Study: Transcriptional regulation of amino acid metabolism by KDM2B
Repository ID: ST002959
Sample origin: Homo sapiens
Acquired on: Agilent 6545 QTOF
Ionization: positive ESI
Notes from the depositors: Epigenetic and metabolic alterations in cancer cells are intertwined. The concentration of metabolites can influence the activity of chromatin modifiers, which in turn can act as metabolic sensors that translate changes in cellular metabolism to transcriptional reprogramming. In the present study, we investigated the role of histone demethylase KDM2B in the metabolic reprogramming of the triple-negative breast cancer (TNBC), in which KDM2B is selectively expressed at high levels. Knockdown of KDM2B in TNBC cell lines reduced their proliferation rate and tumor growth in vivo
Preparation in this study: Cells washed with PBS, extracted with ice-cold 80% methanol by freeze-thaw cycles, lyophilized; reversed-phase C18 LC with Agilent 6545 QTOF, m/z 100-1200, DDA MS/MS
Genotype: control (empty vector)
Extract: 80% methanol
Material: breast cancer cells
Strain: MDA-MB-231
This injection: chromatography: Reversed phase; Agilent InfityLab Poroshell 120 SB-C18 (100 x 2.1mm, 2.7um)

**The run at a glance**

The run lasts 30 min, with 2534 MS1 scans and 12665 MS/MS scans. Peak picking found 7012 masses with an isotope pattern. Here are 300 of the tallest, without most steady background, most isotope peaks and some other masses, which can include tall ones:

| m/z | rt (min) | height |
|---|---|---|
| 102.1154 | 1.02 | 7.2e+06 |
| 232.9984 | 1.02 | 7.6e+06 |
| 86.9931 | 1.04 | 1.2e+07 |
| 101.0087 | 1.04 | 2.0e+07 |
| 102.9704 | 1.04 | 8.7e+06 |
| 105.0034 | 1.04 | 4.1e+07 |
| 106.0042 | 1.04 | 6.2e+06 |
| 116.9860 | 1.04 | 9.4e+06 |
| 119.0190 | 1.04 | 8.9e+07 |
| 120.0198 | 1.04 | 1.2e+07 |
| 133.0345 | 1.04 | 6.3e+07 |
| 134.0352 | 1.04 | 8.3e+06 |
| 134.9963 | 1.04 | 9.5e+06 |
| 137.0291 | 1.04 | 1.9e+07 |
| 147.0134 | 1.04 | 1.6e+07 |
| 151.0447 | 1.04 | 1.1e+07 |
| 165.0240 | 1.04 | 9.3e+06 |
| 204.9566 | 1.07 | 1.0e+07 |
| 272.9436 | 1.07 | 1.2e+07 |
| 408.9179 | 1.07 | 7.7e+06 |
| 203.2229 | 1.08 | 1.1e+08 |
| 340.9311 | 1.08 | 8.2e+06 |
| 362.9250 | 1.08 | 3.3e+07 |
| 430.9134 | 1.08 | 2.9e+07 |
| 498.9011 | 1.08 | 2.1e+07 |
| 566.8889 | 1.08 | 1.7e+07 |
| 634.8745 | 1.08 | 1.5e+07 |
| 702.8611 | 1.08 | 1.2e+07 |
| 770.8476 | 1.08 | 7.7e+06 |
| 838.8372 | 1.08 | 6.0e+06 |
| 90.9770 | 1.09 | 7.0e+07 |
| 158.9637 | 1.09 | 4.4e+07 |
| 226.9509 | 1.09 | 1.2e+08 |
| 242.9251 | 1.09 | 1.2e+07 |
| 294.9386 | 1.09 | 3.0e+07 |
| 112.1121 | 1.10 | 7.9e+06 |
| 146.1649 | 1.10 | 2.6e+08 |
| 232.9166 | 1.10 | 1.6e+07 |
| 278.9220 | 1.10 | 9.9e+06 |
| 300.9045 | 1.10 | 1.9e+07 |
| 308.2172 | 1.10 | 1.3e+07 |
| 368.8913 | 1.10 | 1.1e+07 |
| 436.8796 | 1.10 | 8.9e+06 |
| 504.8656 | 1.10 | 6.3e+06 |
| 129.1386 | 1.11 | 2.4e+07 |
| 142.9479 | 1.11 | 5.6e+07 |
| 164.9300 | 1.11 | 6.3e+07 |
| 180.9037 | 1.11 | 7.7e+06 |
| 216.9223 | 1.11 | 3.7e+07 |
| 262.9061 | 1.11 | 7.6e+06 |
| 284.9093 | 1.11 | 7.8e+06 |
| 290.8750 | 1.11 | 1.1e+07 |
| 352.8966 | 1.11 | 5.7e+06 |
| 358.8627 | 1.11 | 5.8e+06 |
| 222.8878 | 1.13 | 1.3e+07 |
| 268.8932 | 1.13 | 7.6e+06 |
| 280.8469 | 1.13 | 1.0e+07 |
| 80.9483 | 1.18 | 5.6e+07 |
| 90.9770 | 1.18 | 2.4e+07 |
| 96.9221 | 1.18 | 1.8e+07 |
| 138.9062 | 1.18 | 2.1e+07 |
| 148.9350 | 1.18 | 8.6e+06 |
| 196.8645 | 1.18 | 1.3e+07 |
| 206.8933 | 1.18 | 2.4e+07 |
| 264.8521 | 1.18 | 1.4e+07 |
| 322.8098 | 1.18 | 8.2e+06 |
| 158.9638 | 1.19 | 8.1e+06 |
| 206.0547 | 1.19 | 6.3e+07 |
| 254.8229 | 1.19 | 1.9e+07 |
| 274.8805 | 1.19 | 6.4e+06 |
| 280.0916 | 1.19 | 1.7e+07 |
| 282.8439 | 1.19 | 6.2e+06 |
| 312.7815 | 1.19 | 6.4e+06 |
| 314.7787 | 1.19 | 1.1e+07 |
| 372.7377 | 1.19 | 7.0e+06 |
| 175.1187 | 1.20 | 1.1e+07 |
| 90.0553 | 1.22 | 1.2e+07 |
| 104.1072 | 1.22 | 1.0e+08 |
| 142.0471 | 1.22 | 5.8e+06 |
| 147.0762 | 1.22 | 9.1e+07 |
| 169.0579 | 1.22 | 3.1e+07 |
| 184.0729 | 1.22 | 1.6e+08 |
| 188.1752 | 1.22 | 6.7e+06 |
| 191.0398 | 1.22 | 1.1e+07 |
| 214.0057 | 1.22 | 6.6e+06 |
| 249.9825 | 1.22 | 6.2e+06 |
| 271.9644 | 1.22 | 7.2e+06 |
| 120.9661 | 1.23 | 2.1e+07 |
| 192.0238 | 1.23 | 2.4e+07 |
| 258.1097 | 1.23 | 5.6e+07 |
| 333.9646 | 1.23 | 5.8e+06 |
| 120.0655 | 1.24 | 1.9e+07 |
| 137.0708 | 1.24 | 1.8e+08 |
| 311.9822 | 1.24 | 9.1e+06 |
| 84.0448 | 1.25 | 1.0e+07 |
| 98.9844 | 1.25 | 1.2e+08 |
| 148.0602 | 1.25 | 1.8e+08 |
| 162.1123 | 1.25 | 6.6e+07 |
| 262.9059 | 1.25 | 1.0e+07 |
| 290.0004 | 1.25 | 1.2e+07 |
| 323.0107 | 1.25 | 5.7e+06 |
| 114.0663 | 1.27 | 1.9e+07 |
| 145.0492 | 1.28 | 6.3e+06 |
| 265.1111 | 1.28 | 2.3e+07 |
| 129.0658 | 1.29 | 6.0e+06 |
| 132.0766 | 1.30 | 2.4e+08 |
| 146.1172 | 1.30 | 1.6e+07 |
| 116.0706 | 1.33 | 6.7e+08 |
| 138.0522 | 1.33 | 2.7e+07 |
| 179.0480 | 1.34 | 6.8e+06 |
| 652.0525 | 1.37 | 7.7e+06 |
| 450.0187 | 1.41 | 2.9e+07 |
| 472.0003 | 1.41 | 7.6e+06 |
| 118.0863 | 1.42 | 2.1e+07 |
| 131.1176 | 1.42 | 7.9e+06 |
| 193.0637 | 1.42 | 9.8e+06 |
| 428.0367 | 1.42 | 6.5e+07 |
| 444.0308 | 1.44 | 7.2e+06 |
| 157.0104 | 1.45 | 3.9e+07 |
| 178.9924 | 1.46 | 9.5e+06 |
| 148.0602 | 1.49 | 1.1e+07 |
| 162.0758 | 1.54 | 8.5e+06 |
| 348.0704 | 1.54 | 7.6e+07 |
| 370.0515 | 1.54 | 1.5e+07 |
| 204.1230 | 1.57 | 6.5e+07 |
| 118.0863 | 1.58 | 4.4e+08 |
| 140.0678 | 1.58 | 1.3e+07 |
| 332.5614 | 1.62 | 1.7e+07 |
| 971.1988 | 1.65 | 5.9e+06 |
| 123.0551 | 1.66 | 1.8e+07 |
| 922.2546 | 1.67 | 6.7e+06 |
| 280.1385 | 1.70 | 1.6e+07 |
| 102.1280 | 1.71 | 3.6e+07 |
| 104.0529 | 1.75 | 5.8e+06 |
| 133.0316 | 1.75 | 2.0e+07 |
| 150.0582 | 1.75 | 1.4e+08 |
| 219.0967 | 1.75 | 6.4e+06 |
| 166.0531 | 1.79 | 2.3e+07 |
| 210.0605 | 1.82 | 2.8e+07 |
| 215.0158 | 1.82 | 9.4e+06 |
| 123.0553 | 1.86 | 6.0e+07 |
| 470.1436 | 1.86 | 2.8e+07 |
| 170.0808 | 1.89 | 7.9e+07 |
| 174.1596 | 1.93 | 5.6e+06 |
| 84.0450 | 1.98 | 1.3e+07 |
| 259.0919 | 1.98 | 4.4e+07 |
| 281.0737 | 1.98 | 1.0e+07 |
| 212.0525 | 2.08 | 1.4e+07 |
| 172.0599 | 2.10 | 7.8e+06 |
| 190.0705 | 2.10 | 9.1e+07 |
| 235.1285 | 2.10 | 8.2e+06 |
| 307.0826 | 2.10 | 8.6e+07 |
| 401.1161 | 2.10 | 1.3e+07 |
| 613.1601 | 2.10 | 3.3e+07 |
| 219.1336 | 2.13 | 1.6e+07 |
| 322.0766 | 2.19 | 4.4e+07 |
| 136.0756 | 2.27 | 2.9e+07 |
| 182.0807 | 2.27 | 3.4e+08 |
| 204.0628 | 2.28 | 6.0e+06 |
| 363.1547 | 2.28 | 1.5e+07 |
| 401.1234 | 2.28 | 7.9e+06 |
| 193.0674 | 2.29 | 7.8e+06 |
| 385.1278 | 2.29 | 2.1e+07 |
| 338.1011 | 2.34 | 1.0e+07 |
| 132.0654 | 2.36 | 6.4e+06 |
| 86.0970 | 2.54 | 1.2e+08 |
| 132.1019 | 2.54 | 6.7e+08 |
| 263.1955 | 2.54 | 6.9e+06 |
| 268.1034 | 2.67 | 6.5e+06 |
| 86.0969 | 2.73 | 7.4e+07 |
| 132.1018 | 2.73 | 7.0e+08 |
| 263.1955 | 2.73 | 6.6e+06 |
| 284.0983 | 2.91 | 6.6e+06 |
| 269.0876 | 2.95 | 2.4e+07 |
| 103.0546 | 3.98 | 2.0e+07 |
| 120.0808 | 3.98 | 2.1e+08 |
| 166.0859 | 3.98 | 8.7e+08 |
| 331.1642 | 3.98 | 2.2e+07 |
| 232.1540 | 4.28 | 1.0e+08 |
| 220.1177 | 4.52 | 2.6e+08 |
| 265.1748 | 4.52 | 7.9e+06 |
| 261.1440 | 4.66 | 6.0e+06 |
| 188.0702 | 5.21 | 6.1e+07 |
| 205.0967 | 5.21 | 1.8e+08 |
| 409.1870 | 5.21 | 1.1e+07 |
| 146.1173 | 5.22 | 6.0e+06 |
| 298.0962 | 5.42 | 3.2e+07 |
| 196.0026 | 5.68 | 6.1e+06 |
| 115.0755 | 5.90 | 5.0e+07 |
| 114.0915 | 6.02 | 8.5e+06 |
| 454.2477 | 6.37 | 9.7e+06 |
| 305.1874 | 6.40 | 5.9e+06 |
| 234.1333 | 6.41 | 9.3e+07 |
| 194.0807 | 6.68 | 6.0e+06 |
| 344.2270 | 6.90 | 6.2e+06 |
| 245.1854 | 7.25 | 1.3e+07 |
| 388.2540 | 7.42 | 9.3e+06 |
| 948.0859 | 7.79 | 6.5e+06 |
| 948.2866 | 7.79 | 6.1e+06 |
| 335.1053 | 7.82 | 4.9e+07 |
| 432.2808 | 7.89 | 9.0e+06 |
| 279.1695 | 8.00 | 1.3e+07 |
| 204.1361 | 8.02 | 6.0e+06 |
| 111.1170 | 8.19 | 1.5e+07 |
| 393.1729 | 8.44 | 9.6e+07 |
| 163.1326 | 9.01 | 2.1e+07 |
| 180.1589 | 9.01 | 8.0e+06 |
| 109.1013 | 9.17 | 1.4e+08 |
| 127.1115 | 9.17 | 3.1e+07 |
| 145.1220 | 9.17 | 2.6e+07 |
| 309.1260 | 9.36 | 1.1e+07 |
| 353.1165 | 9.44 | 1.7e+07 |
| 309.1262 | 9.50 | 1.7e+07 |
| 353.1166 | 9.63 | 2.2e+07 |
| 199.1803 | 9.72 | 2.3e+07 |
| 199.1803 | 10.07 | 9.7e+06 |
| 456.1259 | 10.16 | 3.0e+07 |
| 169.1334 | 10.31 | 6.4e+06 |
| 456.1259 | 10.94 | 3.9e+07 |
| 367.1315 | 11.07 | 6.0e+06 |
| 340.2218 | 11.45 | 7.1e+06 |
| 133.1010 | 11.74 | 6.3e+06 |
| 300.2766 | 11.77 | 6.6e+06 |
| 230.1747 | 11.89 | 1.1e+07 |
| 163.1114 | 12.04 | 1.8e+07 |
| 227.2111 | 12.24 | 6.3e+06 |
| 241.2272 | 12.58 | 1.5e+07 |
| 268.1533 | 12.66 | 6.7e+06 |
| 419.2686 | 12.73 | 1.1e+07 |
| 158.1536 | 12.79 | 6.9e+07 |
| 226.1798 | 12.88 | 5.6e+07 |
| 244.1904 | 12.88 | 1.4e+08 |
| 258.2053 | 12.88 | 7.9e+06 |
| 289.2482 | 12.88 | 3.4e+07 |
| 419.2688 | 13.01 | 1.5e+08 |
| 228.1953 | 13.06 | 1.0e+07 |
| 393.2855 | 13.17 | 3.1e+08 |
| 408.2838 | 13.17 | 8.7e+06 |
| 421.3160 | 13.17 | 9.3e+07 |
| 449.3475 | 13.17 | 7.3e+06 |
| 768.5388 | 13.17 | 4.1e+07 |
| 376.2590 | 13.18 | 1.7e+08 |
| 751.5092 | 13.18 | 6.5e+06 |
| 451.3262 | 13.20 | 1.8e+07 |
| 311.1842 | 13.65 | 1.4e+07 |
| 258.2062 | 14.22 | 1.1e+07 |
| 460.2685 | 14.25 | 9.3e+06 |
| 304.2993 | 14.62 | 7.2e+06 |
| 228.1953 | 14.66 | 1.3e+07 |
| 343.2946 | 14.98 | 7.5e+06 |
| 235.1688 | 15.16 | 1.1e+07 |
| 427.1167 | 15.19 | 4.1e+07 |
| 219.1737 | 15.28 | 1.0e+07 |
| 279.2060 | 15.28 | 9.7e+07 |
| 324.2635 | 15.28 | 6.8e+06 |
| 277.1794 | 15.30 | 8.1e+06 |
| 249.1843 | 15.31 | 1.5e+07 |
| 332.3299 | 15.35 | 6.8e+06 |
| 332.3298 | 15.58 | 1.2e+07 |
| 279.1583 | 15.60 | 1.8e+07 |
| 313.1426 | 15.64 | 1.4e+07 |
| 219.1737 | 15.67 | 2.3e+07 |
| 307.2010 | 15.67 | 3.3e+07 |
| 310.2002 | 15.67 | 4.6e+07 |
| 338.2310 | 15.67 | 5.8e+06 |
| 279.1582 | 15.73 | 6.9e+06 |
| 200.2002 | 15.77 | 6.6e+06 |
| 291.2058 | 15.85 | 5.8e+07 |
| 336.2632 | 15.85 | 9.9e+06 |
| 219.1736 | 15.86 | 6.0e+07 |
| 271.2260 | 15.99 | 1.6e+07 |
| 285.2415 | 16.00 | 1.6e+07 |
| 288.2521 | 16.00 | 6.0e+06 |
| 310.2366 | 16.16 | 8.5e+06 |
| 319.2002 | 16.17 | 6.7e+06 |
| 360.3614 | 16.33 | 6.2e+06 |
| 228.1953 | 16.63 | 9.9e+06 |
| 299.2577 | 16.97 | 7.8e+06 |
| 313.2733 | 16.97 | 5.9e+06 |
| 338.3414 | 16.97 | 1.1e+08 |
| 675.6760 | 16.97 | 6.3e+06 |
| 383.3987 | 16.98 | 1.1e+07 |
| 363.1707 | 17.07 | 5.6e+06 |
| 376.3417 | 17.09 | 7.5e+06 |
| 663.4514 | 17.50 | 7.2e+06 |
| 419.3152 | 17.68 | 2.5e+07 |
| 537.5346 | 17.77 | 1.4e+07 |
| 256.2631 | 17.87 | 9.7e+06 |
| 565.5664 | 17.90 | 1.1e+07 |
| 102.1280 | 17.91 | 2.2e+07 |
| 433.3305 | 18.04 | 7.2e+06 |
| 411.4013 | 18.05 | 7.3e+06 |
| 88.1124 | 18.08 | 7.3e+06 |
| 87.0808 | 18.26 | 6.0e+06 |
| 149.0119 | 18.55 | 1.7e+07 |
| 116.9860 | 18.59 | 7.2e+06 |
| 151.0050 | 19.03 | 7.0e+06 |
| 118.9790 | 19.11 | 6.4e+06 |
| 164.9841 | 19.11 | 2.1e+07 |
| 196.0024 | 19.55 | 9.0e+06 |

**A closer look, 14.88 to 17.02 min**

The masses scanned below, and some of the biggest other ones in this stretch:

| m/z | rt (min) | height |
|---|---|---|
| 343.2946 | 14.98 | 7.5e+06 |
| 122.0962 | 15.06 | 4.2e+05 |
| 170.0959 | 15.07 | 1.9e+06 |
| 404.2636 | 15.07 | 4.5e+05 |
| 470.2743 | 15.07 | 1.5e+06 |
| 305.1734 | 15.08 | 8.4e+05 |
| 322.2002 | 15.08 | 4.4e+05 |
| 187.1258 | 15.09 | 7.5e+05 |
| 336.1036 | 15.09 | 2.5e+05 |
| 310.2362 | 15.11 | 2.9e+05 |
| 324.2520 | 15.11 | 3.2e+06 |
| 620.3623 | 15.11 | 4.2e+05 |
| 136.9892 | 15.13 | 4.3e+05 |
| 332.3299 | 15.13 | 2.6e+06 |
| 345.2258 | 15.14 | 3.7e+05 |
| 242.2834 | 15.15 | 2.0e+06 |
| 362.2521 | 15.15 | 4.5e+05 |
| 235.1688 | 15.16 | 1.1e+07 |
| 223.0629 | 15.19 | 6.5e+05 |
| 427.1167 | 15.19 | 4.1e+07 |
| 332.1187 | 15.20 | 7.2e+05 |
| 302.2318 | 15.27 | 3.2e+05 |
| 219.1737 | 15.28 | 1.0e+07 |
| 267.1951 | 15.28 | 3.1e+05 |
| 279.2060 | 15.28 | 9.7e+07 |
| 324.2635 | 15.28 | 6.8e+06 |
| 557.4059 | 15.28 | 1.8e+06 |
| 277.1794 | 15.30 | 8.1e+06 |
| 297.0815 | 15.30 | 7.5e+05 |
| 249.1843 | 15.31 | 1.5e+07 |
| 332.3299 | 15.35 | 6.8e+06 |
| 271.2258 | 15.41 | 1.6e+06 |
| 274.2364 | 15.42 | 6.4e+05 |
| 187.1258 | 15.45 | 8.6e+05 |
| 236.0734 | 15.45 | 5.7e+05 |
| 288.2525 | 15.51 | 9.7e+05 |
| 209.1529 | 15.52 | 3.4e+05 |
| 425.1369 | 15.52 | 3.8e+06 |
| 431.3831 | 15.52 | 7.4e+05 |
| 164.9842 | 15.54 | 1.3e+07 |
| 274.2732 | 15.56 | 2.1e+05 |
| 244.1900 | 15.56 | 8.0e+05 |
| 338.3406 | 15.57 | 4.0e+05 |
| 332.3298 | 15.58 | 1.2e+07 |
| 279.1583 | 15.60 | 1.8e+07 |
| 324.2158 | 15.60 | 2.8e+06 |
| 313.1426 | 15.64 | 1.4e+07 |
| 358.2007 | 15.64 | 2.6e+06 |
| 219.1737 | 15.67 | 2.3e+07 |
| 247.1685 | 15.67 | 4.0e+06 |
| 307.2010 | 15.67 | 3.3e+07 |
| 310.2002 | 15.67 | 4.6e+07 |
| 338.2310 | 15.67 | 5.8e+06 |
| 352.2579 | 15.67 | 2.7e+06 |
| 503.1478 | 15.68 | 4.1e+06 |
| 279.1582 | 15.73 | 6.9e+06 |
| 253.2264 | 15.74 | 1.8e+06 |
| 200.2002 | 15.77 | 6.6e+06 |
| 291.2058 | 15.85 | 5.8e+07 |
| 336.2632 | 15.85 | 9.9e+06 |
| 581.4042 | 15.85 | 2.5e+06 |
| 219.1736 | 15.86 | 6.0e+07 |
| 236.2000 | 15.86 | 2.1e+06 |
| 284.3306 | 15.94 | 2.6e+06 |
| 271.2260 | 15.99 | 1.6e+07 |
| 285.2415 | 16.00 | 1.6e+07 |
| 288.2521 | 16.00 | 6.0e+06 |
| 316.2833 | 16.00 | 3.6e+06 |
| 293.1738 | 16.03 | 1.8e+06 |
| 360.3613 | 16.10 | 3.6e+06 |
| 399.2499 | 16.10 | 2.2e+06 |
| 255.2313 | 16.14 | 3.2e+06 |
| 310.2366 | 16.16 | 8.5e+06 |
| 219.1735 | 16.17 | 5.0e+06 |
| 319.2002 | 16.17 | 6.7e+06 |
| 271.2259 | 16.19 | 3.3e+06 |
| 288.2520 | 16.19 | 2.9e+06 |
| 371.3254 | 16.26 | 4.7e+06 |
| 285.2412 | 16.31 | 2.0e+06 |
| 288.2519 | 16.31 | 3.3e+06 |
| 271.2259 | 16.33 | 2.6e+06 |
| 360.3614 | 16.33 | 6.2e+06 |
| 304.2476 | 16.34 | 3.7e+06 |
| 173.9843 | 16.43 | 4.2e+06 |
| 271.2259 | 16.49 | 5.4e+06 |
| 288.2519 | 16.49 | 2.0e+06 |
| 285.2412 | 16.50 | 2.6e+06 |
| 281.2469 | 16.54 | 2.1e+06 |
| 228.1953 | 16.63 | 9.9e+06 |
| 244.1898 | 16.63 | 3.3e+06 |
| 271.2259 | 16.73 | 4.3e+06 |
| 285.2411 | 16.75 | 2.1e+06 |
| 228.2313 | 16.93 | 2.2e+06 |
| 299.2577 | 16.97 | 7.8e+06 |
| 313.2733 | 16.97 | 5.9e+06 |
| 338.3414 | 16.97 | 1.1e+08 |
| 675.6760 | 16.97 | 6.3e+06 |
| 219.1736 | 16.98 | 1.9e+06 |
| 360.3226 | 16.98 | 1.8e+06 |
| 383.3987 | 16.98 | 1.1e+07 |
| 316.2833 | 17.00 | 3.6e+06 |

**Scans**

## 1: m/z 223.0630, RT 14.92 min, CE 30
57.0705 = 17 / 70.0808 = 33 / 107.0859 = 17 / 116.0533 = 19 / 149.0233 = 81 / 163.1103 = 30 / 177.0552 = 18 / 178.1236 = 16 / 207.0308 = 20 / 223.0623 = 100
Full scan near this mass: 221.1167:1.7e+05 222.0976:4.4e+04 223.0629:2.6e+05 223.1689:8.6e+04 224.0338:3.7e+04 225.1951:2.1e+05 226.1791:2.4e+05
By mass alone: 107.0859 C8H11+, 57.0705 C4H9+.

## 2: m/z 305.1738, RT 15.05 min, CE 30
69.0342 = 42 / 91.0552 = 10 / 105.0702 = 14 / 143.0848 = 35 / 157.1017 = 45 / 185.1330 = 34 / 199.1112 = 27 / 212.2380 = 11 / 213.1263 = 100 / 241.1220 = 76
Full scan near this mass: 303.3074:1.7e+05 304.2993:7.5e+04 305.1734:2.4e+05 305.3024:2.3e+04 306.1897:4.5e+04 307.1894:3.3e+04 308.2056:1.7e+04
Ion formula C18H25O4+; adduct and structure open.

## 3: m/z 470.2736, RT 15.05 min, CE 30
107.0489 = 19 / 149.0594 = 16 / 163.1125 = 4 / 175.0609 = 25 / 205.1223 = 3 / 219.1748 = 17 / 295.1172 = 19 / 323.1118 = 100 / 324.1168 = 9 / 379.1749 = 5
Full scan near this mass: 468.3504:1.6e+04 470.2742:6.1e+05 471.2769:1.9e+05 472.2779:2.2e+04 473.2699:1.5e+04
Tentative composition C24H40NO8+. Much of the strong signal is not assigned to this ion.

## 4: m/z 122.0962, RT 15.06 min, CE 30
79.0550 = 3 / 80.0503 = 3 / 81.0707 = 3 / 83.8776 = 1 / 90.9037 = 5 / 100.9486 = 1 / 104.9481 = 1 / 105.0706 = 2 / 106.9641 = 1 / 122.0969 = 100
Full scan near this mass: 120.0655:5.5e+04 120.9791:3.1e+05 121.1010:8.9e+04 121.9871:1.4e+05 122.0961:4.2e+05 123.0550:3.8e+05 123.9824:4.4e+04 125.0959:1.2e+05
Ion formula C8H12N+; adduct and structure open. Estimated probability 0.99.
Peaks:
- m/z 122.0969 C8H12N+ (precursor)
- m/z 105.0706 C8H9+ (NH3 lost)
- m/z 81.0707 C6H9+ (C2H3N lost)
- m/z 80.0503 C5H6N+ (C3H6 lost)
- m/z 79.0550 C6H7+ (C2H5N lost)

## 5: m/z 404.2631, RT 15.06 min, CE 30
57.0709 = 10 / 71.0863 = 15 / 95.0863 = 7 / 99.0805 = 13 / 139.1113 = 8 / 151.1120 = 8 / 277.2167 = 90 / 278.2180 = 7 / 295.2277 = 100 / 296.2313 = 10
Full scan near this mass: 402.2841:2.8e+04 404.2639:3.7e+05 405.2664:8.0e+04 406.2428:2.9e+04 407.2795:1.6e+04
Tentative composition C20H38NO7+. The call may need more than this one scan. Estimated probability 0.63.
Peaks:
- m/z 295.2277 C18H31O3+ (C2H7NO4 lost)
- m/z 277.2167 C18H29O2+
- m/z 151.1120 C10H15O+
- m/z 139.1113 C9H15O+
- m/z 99.0805 C6H11O+
- m/z 95.0863 C7H11+
- m/z 71.0863 C5H11+
- m/z 57.0709 C4H9+

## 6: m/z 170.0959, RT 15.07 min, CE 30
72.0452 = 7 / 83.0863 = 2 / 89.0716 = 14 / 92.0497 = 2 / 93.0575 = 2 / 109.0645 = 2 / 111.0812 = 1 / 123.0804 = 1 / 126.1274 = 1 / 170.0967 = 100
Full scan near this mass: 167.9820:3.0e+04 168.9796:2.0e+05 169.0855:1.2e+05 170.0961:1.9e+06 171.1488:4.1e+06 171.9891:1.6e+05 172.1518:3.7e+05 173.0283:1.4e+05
Ion formula C12H12N+; adduct and structure open.

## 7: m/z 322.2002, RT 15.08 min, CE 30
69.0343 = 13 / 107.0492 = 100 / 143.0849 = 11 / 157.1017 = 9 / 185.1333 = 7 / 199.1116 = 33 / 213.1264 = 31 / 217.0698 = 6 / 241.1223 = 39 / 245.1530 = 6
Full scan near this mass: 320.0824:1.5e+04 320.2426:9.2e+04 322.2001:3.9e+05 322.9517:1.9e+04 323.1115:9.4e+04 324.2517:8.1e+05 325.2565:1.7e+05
C18H28NO4+; most likely C18H24O4 as [M+NH4]+. No structure assigned. Estimated probability 0.86.
Peaks:
- m/z 241.1223 C16H17O2+
- m/z 185.1333 C14H17+ (C4H11NO4 lost)
- m/z 157.1017 C12H13+ (C6H15NO4 lost)
- m/z 107.0492 C7H7O+
- m/z 69.0343 C4H5O+

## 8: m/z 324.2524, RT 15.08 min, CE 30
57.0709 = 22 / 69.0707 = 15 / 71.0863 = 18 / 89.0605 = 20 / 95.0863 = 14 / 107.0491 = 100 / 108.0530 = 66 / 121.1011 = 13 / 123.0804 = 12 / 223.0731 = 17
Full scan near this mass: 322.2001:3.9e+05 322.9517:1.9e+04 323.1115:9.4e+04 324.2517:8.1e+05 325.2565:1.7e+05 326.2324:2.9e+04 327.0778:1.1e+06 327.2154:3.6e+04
C19H34NO3+; most likely C19H30O3 as [M+NH4]+. No structure assigned. Estimated probability 0.83.
Peaks:
- m/z 123.0804 C8H11O+
- m/z 121.1011 C9H13+
- m/z 107.0491 C7H7O+
- m/z 95.0863 C7H11+
- m/z 71.0863 C5H11+
- m/z 69.0707 C5H9+
- m/z 57.0709 C4H9+

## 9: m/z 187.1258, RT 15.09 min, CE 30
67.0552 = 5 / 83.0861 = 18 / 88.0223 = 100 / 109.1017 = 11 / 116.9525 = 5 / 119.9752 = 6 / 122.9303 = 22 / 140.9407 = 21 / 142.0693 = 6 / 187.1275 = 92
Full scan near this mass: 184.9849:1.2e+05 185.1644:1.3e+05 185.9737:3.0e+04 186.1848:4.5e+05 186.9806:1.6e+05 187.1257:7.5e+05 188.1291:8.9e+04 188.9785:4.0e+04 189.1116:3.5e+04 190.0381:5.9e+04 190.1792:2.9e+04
Tentatively 3-cyclohexyl-1,1-dimethylthiourea, CN(C)C(=S)NC1CCCCC1 (C9H18N2S, [M+H]+). Estimated probability 0.61.
Peaks:
- m/z 187.1275 C9H19N2S+ (precursor)
- m/z 142.0693 C7H12NS+ (C2H7N lost)
- m/z 109.1017 C8H13+ (CH6N2S lost)
- m/z 88.0223 C3H6NS+ (C6H13N lost)
- m/z 83.0861 C6H11+ (C3H8N2S lost)
- m/z 67.0552 C5H7+ (C4H12N2S lost)
Ranked candidates for C9H18N2S [M+H]+:
- 3-cyclohexyl-1,1-dimethylthiourea, CN(C)C(=S)NC1CCCCC1, p=61%
- none of these, p=39%

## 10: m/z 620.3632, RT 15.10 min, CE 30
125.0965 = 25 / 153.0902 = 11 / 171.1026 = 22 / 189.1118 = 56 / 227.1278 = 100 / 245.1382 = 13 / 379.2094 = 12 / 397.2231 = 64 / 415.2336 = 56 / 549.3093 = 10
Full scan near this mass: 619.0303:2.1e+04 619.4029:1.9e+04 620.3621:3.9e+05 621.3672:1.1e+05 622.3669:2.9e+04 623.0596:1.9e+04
Tentative composition C30H54NO12+.
Peaks:
- m/z 549.3093 C30H45O9+
- m/z 415.2336 C21H35O8+
- m/z 397.2231 C21H33O7+
- m/z 227.1278 C12H19O4+
- m/z 189.1118 C9H17O4+
- m/z 171.1026 C9H15O3+
- m/z 125.0965 C8H13O+

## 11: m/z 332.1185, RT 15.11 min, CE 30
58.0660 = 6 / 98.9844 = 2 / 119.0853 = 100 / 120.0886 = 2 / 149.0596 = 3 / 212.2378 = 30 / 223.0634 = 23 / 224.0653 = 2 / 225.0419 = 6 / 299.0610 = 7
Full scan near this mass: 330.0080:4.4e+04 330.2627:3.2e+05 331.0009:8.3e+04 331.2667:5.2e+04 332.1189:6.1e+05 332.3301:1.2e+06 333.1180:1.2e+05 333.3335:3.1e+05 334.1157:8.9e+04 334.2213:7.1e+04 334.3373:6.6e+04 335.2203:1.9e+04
Likely siloxane background ion. Estimated probability 0.95. The spectrum may be mixed.

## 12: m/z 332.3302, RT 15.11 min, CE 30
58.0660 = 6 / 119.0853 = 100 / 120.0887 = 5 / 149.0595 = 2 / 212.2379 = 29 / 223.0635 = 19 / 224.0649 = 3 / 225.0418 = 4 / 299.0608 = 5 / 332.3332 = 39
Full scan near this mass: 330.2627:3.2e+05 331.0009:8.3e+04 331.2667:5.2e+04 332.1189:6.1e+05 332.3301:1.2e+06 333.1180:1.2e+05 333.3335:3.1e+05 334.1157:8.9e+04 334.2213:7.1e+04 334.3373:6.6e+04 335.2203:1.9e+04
[M]+ of C23H42N; probably dodecyl-[(4-ethylphenyl)methyl]-dimethylazanium, CCCCCCCCCCCC[N+](C)(C)Cc1ccc(CC)cc1 or a near isomer. Estimated probability 0.71. Class: Benzene and substituted derivatives.
Peaks:
- m/z 332.3332 C23H42N+ (precursor)
- m/z 212.2379 C14H30N+ (C9H12 lost)
- m/z 119.0853 C9H11+
- m/z 58.0660 C3H8N+

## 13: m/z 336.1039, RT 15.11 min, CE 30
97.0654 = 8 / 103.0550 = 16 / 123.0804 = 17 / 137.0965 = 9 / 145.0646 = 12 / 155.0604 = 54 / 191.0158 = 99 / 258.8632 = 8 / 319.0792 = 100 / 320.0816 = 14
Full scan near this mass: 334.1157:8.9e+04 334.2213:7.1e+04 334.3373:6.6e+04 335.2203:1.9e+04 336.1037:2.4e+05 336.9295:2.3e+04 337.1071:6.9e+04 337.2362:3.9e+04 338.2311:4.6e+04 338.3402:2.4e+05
C20H18NO2S+; most likely C20H14O2S as [M+NH4]+. No structure assigned.

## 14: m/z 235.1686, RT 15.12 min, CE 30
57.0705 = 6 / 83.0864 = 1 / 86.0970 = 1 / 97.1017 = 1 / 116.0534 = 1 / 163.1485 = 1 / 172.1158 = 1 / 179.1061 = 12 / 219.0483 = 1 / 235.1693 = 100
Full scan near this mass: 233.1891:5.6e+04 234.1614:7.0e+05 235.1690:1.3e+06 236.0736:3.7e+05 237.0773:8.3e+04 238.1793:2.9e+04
Ion formula C15H23O2+; adduct and structure open. A better scan would help confirm this.

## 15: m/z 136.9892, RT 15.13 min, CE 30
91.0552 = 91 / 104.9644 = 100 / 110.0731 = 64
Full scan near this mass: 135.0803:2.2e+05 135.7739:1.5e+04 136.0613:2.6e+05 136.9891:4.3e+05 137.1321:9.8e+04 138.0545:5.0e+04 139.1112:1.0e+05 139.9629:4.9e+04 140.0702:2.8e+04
Probably not a sample metabolite as such: iron adduct ion, FeC2H9O3+. A better scan would help confirm this. Estimated probability 0.93.

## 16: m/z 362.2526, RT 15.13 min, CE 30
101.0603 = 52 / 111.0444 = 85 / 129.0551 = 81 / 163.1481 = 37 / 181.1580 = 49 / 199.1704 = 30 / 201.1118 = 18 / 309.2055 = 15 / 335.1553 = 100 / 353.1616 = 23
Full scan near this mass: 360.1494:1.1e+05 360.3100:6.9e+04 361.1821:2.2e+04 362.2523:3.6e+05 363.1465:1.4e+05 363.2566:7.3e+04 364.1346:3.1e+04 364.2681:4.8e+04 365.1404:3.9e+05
C18H36NO6+; most likely C18H32O6 as [M+NH4]+. No structure assigned. Estimated probability 0.95. Class: Fatty Acyls.
Peaks:
- m/z 199.1704 C12H23O2+ (C6H13NO4 lost)
- m/z 163.1481 C12H19+
- m/z 129.0551 C6H9O3+
- m/z 111.0444 C6H7O2+
- m/z 101.0603 C5H9O2+
Ranked candidates for C18H32O6 [M+NH4]+:
- O=C(O)CCCCCCCCCCCOC(=O)CCCCC(=O)O (in silico), p=9%
- CCCCCCCCCCC(OC(=O)CCCCC(=O)O)C(=O)O (in silico), p=3%
- none of these, p=88%

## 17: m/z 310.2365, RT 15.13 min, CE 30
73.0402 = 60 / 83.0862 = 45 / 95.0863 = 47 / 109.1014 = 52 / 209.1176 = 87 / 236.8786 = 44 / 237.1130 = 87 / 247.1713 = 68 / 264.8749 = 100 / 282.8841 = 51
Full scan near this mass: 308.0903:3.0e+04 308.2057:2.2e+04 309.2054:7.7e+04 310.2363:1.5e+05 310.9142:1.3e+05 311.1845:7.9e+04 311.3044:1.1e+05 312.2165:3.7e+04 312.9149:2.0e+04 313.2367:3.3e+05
Tentative composition C18H32NO3+. A better scan would help confirm this. Estimated probability 0.84.
Peaks:
- m/z 209.1176 C12H17O3+ (C6H15N lost)
- m/z 109.1014 C8H13+
- m/z 95.0863 C7H11+
- m/z 83.0862 C6H11+

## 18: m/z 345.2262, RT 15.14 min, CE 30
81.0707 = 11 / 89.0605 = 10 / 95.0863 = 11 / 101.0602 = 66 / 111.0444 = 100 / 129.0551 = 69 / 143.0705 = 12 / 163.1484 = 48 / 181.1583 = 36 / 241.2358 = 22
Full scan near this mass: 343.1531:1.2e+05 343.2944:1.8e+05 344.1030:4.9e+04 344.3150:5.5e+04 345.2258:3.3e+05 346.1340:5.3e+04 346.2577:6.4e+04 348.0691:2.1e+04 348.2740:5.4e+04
Elutes with scan 16, and together they fit one molecule, C18H32O6, as [M+NH4]+ there and [M+H]+ here. The ion is then C18H33O6+.
Peaks:
- m/z 163.1484 C12H19+ (C6H14O6 lost)
- m/z 143.0705 C7H11O3+
- m/z 129.0551 C6H9O3+
- m/z 111.0444 C6H7O2+
- m/z 101.0602 C5H9O2+
- m/z 95.0863 C7H11+
- m/z 89.0605 C4H9O2+
- m/z 81.0707 C6H9+
Ranked candidates for C18H32O6 [M+H]+:
- O=C(O)CCCCCCCCCCCOC(=O)CCCCC(=O)O (in silico), p=13%
- none of these, p=87%

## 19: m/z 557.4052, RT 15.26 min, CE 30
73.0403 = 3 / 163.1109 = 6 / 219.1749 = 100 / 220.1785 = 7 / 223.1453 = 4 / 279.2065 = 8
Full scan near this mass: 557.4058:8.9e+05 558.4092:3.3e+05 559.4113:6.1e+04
Ion formula C32H53N4O4+; adduct and structure open. Estimated probability 0.97. Class: Benzene and substituted derivatives.
Peaks:
- m/z 223.1453 C12H19N2O2+
- m/z 219.1749 C15H23O+
Ranked candidates for C16H26N2O2 [2M+H]+:
- (3,5-ditert-butyl-4-hydroxyphenyl)methylurea, CC(C)(C)c1cc(CNC(N)=O)cc(C(C)(C)C)c1O, p=29%
- CN(Cc1cc(C(C)(C)C)c(O)c(C(C)(C)C)c1)N=O (in silico), p=10%
- none of these, p=61%

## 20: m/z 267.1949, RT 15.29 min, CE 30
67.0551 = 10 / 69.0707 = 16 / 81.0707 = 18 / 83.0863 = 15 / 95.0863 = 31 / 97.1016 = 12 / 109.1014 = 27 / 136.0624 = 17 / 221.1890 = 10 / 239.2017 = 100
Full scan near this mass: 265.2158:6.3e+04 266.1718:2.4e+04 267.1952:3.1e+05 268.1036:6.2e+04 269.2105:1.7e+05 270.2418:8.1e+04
Ion formula C16H27O3+; adduct and structure open. Estimated probability 1.00.
Peaks:
- m/z 239.2017 C15H27O2+ (CO lost)
- m/z 109.1014 C8H13+ (C8H14O3 lost)
- m/z 97.1016 C7H13+ (C9H14O3 lost)
- m/z 95.0863 C7H11+ (C9H16O3 lost)
- m/z 83.0863 C6H11+ (C10H16O3 lost)
- m/z 81.0707 C6H9+ (C10H18O3 lost)
- m/z 69.0707 C5H9+ (C11H18O3 lost)
- m/z 67.0551 C5H7+

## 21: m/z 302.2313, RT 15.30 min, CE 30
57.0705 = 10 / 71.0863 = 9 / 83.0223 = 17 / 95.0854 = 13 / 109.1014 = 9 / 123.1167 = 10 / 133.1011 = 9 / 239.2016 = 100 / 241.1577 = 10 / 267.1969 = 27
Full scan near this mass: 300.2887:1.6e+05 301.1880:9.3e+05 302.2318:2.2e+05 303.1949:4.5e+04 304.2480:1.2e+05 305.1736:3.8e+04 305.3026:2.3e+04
C16H32NO4+; most likely C16H28O4 as [M+NH4]+. No structure assigned. Estimated probability 0.90.
Peaks:
- m/z 267.1969 C16H27O3+ (H2O + NH3 lost)
- m/z 239.2016 C15H27O2+ (CH5NO2 lost)
- m/z 133.1011 C10H13+
- m/z 123.1167 C9H15+ (C7H17NO4 lost)
- m/z 109.1014 C8H13+ (C8H19NO4 lost)
- m/z 95.0854 C7H11+
- m/z 71.0863 C5H11+
- m/z 57.0705 C4H9+

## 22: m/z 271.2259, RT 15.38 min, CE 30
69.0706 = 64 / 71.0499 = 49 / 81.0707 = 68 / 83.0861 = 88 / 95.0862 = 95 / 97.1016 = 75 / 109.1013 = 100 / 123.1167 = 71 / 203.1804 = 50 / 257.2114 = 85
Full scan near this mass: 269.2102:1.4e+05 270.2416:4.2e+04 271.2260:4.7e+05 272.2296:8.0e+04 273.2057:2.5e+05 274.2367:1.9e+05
C16H31O3+; most likely C16H30O3 as [M+H]+. No structure assigned. Estimated probability 0.96. Class: Fatty Acyls.
Peaks:
- m/z 257.2114 C15H29O3+ (CH2 lost)
- m/z 203.1804 C15H23+
- m/z 123.1167 C9H15+ (C7H16O3 lost)
- m/z 109.1013 C8H13+ (C8H18O3 lost)
- m/z 97.1016 C7H13+ (C9H18O3 lost)
- m/z 95.0862 C7H11+ (C9H20O3 lost)
- m/z 83.0861 C6H11+ (C10H20O3 lost)
- m/z 81.0707 C6H9+ (C10H22O3 lost)
- m/z 71.0499 C4H7O+
- m/z 69.0706 C5H9+

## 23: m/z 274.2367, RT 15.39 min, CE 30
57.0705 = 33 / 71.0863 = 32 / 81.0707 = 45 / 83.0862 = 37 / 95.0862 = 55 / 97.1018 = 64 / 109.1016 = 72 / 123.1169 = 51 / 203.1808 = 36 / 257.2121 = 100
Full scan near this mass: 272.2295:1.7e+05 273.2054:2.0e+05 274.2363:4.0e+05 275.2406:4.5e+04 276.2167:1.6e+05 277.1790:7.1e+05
Ion formula C15H32NO3+; adduct and structure open. Estimated probability 0.99.
Peaks:
- m/z 257.2121 C15H29O3+ (NH3 lost)
- m/z 203.1808 C15H23+
- m/z 123.1169 C9H15+
- m/z 109.1016 C8H13+
- m/z 97.1018 C7H13+ (C8H19NO3 lost)
- m/z 95.0862 C7H11+
- m/z 83.0862 C6H11+ (C9H21NO3 lost)
- m/z 81.0707 C6H9+
- m/z 71.0863 C5H11+
- m/z 57.0705 C4H9+

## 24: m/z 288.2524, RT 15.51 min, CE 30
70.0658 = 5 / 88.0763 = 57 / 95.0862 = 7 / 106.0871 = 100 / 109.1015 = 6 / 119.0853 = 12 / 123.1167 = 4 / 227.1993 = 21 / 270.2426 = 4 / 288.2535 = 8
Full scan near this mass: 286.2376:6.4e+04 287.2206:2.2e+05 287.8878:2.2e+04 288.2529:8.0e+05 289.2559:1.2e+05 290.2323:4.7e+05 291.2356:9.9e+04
Lauryl diethanolamide, C16H33NO3, [M+H]+, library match (level 2). SMILES C(CO)N(CCO)C(=O)CCCCCCCCCCC The spectrum does not place double bonds or branches. Belongs to Lipids and lipid-like molecules > Fatty Acyls.
Peaks:
- m/z 288.2535 C16H34NO3+ (precursor)
- m/z 109.1015 C8H13+
- m/z 106.0871 C4H12NO2+ (C12H22O lost)
- m/z 95.0862 C7H11+
- m/z 88.0763 C4H10NO+
- m/z 70.0658 C4H8N+

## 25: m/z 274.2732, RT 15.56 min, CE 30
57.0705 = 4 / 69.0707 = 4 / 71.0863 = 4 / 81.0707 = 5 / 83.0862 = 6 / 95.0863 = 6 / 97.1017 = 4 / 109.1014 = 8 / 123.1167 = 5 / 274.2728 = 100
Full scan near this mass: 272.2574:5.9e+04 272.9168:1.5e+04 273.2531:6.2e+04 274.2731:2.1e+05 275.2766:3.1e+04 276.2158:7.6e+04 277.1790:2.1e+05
Candidate ion formulas, none certain: C16H36NO2+ 0.92. The first would be C16H35NO2 as [M+H]+. Assuming C16H36NO2+: peaks explained: 123.1167 C9H15+, 109.1014 C8H13+, 97.1017 C7H13+, 95.0863 C7H11+, 83.0862 C6H11+, 81.0707 C6H9+, 71.0863 C5H11+, 69.0707 C5H9+, 57.0705 C4H9+.

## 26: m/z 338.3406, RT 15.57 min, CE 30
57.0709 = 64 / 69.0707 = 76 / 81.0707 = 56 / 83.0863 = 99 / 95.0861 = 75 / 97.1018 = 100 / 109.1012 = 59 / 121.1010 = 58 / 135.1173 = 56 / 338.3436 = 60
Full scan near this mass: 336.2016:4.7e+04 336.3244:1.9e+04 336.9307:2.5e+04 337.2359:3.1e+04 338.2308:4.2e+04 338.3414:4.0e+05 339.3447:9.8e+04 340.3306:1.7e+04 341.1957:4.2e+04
C22H44NO+; most likely C22H43NO as [M+H]+. No structure assigned. Estimated probability 0.94. Class: Fatty Acyls.
Peaks:
- m/z 338.3436 C22H44NO+ (precursor)
- m/z 135.1173 C10H15+
- m/z 121.1010 C9H13+
- m/z 109.1012 C8H13+
- m/z 97.1018 C7H13+
- m/z 95.0861 C7H11+
- m/z 83.0863 C6H11+
- m/z 81.0707 C6H9+
- m/z 69.0707 C5H9+
- m/z 57.0709 C4H9+

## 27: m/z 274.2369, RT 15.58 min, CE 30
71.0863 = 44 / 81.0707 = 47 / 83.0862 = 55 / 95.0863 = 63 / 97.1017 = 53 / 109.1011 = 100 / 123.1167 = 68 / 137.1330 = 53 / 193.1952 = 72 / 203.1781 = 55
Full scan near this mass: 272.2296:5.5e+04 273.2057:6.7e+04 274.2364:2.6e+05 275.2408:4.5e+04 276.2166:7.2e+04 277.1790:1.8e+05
C15H32NO3+; most likely C15H28O3 as [M+NH4]+. No structure assigned. Estimated probability 0.90.
Peaks:
- m/z 193.1952 C14H25+
- m/z 137.1330 C10H17+
- m/z 123.1167 C9H15+
- m/z 109.1011 C8H13+
- m/z 97.1017 C7H13+ (C8H19NO3 lost)
- m/z 95.0863 C7H11+
- m/z 83.0862 C6H11+ (C9H21NO3 lost)
- m/z 81.0707 C6H9+
- m/z 71.0863 C5H11+

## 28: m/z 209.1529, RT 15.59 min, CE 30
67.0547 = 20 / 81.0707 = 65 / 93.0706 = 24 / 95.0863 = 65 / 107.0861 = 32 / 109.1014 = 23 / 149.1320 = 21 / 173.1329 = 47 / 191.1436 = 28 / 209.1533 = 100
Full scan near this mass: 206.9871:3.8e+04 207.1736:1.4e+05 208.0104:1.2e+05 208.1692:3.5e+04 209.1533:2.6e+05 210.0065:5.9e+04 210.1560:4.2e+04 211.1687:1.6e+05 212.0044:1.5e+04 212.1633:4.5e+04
Ion formula C13H21O2+; adduct and structure open. Estimated probability 1.00.
Peaks:
- m/z 209.1533 C13H21O2+ (precursor)
- m/z 191.1436 C13H19O+ (H2O lost)
- m/z 173.1329 C13H17+ (2 H2O lost)
- m/z 109.1014 C8H13+ (C5H8O2 lost)
- m/z 107.0861 C8H11+ (C5H10O2 lost)
- m/z 95.0863 C7H11+ (C6H10O2 lost)
- m/z 93.0706 C7H9+ (C6H12O2 lost)
- m/z 81.0707 C6H9+ (C7H12O2 lost)
- m/z 67.0547 C5H7+ (C8H14O2 lost)

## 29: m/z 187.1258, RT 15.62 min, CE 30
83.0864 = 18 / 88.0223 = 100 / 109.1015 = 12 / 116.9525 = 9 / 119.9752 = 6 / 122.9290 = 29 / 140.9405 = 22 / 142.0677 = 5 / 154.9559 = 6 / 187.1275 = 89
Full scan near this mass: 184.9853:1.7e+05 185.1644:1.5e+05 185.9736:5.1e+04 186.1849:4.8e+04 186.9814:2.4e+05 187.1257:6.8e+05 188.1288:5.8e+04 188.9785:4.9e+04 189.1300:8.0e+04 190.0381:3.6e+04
Tentatively 3-cyclohexyl-1,1-dimethylthiourea, CN(C)C(=S)NC1CCCCC1 (C9H18N2S, [M+H]+). Estimated probability 0.62.
Peaks:
- m/z 187.1275 C9H19N2S+ (precursor)
- m/z 109.1015 C8H13+ (CH6N2S lost)
- m/z 88.0223 C3H6NS+ (C6H13N lost)
- m/z 83.0864 C6H11+ (C3H8N2S lost)
Ranked candidates for C9H18N2S [M+H]+:
- 3-cyclohexyl-1,1-dimethylthiourea, CN(C)C(=S)NC1CCCCC1, p=62%
- none of these, p=38%

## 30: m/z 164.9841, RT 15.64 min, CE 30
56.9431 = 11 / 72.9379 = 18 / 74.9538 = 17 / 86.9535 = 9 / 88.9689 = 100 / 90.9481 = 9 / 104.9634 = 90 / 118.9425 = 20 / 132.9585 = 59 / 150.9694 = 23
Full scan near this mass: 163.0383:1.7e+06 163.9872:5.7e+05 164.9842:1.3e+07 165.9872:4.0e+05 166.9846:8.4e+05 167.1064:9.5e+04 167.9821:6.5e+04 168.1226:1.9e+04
Likely inorganic or metal-containing ion. Estimated probability 0.80.

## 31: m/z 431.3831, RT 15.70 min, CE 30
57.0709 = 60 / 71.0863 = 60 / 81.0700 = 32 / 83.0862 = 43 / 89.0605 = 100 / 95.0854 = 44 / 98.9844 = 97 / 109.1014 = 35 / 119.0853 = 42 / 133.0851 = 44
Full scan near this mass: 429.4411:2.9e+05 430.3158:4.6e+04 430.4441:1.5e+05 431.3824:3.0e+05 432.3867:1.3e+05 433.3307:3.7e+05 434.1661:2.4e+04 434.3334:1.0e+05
By mass alone: 109.1014 C8H13+, 95.0854 C7H11+, 89.0605 C4H9O2+, 83.0862 C6H11+, 81.0700 C6H9+. Possible markers: 89.0605 (polyethylene glycol unit).

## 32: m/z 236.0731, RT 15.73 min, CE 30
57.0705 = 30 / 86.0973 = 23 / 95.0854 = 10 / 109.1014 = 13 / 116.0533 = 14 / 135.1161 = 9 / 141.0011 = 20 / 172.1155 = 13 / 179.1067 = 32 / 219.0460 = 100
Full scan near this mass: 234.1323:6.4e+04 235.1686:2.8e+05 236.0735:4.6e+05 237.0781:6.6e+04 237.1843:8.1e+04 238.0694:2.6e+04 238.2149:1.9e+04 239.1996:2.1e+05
Tentative composition C12H14NO2S+.

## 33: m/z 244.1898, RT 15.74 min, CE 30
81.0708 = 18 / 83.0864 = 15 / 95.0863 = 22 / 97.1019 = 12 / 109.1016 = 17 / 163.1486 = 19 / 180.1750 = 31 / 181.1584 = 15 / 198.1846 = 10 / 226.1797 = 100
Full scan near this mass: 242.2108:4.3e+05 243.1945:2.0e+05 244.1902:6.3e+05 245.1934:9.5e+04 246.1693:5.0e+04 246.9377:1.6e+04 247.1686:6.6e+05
C13H26NO3+; most likely C13H25NO3 as [M+H]+. No structure assigned. Estimated probability 0.96. Class: Fatty Acyls.
Peaks:
- m/z 181.1584 C12H21O+ (CH5NO2 lost)
- m/z 180.1750 C12H22N+ (CH2O2 + H2O lost)
- m/z 163.1486 C12H19+
- m/z 109.1016 C8H13+ (C5H13NO3 lost)
- m/z 97.1019 C7H13+ (C6H13NO3 lost)
- m/z 95.0863 C7H11+ (C6H15NO3 lost)
- m/z 83.0864 C6H11+ (C7H15NO3 lost)
- m/z 81.0708 C6H9+ (C7H17NO3 lost)
Ranked candidates for C13H25NO3 [M+H]+:
- 13-amino-13-oxotridecanoic acid, NC(=O)CCCCCCCCCCCC(=O)O (in silico), p=21%
- none of these, p=79%

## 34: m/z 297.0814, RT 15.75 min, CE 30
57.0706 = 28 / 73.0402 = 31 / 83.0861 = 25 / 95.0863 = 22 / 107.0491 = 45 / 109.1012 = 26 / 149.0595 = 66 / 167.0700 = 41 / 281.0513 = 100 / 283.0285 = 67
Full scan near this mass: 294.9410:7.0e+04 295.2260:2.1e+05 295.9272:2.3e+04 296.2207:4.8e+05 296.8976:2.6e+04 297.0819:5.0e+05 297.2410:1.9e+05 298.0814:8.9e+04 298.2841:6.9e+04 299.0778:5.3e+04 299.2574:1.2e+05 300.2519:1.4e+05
By mass alone: 95.0863 C7H11+, 83.0861 C6H11+, 73.0402 C2H5N2O+.

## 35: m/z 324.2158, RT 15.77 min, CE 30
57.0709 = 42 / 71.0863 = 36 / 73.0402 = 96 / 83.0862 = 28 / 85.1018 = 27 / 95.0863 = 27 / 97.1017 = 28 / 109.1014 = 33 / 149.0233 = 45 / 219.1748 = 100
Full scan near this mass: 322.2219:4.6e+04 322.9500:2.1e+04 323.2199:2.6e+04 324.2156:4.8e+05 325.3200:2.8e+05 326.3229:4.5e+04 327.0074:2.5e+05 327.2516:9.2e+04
Tentative composition C18H30NO4+. Estimated probability 0.56.
Peaks:
- m/z 219.1748 C15H23O+ (C3H7NO3 lost)
- m/z 149.0233 C8H5O3+
- m/z 109.1014 C8H13+
- m/z 97.1017 C7H13+
- m/z 95.0863 C7H11+
- m/z 85.1018 C6H13+
- m/z 83.0862 C6H11+
- m/z 71.0863 C5H11+
- m/z 57.0709 C4H9+

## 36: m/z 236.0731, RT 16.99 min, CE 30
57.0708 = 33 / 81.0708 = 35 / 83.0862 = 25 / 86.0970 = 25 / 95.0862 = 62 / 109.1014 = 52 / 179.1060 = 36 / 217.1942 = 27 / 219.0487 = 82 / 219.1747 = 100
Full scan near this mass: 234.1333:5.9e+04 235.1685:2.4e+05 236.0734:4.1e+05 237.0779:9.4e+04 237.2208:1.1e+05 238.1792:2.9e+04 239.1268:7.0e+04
Tentative composition C12H14NO2S+.

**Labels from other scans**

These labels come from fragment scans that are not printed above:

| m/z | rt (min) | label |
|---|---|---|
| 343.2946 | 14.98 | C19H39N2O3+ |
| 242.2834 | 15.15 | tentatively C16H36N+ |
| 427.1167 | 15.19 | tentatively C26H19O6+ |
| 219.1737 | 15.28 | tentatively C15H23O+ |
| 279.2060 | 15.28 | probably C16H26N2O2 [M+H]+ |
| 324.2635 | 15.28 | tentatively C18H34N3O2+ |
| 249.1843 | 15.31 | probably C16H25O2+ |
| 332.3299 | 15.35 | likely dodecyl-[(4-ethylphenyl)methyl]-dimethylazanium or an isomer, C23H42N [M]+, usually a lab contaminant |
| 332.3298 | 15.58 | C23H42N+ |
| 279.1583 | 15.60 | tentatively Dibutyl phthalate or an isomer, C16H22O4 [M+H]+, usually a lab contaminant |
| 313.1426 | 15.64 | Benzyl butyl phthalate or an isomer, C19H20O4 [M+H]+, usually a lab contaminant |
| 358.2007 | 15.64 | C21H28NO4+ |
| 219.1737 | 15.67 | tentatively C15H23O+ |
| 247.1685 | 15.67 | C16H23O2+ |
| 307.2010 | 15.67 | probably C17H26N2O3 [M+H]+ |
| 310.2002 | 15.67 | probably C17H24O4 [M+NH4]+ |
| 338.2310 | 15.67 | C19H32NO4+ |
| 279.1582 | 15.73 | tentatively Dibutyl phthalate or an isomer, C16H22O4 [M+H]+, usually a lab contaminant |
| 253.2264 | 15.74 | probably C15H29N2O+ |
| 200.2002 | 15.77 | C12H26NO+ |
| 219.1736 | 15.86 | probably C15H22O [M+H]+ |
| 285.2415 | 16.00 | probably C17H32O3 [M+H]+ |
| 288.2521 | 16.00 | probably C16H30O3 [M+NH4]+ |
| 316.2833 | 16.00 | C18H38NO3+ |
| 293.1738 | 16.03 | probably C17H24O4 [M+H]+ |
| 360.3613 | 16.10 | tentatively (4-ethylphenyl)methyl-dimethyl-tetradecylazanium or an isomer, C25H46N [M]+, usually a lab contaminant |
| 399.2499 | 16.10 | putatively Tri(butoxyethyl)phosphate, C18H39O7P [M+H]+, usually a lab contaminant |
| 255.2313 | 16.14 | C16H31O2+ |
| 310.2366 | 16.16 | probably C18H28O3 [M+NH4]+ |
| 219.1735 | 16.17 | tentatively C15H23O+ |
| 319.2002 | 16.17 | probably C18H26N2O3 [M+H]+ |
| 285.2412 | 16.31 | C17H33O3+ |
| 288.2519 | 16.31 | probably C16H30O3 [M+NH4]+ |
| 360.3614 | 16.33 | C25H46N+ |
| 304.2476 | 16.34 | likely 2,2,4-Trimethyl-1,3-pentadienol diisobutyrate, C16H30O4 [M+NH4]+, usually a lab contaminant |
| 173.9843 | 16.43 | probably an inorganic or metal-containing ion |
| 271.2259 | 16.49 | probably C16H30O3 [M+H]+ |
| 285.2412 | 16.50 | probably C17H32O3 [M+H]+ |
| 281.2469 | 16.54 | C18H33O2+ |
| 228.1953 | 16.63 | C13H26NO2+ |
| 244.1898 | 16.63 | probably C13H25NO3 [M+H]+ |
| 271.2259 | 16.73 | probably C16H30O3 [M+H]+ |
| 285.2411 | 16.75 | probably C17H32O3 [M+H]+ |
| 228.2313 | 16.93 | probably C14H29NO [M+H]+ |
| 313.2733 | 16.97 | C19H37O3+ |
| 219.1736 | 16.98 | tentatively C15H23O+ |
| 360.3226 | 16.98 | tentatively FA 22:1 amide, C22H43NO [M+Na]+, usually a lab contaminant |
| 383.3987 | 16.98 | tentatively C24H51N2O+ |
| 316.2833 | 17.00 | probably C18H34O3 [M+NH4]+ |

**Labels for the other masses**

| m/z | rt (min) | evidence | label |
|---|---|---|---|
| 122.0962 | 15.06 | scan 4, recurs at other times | C8H12N+ (perhaps background, or a peak's tail) |
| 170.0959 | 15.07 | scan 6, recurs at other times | probably C12H12N+ (perhaps background, or a peak's tail) |
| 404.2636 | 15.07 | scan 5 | tentatively C20H38NO7+ |
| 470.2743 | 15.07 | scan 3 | tentatively C24H40NO8+ (the spectrum may be mixed) |
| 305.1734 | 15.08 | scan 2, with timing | probably [M+H]+ of the molecule that gives 322.2002 (C18H24O4) |
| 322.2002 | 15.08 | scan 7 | probably C18H24O4 [M+NH4]+ |
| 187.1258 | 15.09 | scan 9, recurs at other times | tentatively 3-cyclohexyl-1,1-dimethylthiourea, C9H18N2S [M+H]+ (perhaps background, or a peak's tail) |
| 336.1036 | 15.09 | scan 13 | probably C20H14O2S [M+NH4]+ |
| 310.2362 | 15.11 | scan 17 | tentatively C18H32NO3+ |
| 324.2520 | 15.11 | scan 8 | probably C19H30O3 [M+NH4]+ |
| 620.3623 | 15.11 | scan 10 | tentatively C30H54NO12+ |
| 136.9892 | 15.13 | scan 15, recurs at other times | probably an iron adduct ion (perhaps background, or a peak's tail) |
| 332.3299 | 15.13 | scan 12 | likely dodecyl-[(4-ethylphenyl)methyl]-dimethylazanium or an isomer, C23H42N [M]+, usually a lab contaminant |
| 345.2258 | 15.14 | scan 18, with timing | probably [M+H]+ of the molecule that gives 362.2521 (C18H32O6) |
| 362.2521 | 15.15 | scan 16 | probably C18H32O6 [M+NH4]+ |
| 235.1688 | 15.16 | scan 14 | probably C15H23O2+ |
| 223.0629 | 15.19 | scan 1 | unassigned |
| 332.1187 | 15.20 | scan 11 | probably a siloxane background ion |
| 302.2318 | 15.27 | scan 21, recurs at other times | probably C16H28O4 [M+NH4]+ (perhaps background, or a peak's tail) |
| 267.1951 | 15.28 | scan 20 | C16H27O3+ |
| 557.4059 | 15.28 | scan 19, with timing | probably [2M+H]+ of the molecule that gives 279.2060 (C16H26N2O2) |
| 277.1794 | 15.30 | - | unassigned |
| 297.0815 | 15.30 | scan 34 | unassigned |
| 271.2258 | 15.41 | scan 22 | probably C16H30O3 [M+H]+ |
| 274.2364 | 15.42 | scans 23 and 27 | probably C15H28O3 [M+NH4]+ |
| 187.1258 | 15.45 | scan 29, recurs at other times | tentatively 3-cyclohexyl-1,1-dimethylthiourea, C9H18N2S [M+H]+ (perhaps background, or a peak's tail) |
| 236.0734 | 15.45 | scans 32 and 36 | tentatively C12H14NO2S+ |
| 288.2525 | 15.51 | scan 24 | putatively Lauryl diethanolamide or an isomer, C16H33NO3 [M+H]+, usually a lab contaminant |
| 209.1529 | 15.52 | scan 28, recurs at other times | C13H21O2+ (perhaps background, or a peak's tail) |
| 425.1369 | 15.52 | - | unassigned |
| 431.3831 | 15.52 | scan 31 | unassigned |
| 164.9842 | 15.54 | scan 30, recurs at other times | probably an inorganic or metal-containing ion (perhaps background, or a peak's tail) |
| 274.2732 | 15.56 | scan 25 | unassigned |
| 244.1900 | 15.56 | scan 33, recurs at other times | probably C13H25NO3 [M+H]+ (perhaps background, or a peak's tail) |
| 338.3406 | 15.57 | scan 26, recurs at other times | probably C22H43NO [M+H]+ (perhaps background, or a peak's tail) |
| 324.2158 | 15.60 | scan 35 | tentatively C18H30NO4+ |
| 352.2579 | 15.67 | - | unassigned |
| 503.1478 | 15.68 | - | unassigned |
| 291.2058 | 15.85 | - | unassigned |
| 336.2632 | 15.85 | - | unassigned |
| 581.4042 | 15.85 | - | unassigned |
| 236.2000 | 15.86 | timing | probably [M+NH4]+ of the molecule that gives 219.1736 (C15H22O) |
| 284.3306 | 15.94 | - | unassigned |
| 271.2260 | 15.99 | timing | probably [M+H]+ of the molecule that gives 288.2521 (C16H30O3) |
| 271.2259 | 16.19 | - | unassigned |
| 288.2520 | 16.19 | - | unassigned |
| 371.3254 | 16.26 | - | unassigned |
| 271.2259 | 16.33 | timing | probably [M+H]+ of the molecule that gives 288.2519 (C16H30O3) |
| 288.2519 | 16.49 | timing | probably [M+NH4]+ of the molecule that gives 271.2259 (C16H30O3) |
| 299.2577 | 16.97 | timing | probably [M+H]+ of the molecule that gives 316.2833 (C18H34O3) |
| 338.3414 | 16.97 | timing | probably [M+H]+ of the molecule that gives 360.3226 (tentatively FA 22:1 amide), usually a lab contaminant |
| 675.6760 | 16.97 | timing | probably [2M+H]+ of the molecule that gives 360.3226 (tentatively FA 22:1 amide), usually a lab contaminant |

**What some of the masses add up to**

- At 15.08 min, 2 masses probably come from one molecule, C18H24O4: 322.2002 [M+NH4]+ and 305.1734 [M+H]+.
- At 15.15 min, 2 masses probably come from one molecule, C18H32O6: 362.2521 [M+NH4]+ and 345.2258 [M+H]+.
- At 15.28 min, 2 masses probably come from one molecule, C16H26N2O2: 279.2060 [M+H]+ and 557.4059 [2M+H]+.
- At 15.86 min, 2 masses probably come from one molecule, C15H22O: 219.1736 [M+H]+ and 236.2000 [M+NH4]+.
- At 16.00 min, 2 masses probably come from one molecule, C16H30O3: 288.2521 [M+NH4]+ and 271.2260 [M+H]+.
- At 16.31 min, 2 masses probably come from one molecule, C16H30O3: 288.2519 [M+NH4]+ and 271.2259 [M+H]+.
- At 16.49 min, 2 masses probably come from one molecule, C16H30O3: 271.2259 [M+H]+ and 288.2519 [M+NH4]+.
- At 16.98 min, 3 masses probably come from one molecule, tentatively FA 22:1 amide (C22H43NO), usually a lab contaminant: 360.3226 [M+Na]+, 338.3414 [M+H]+ and 675.6760 [2M+H]+.
- At 17.00 min, 2 masses probably come from one molecule, C18H34O3: 316.2833 [M+NH4]+ and 299.2577 [M+H]+.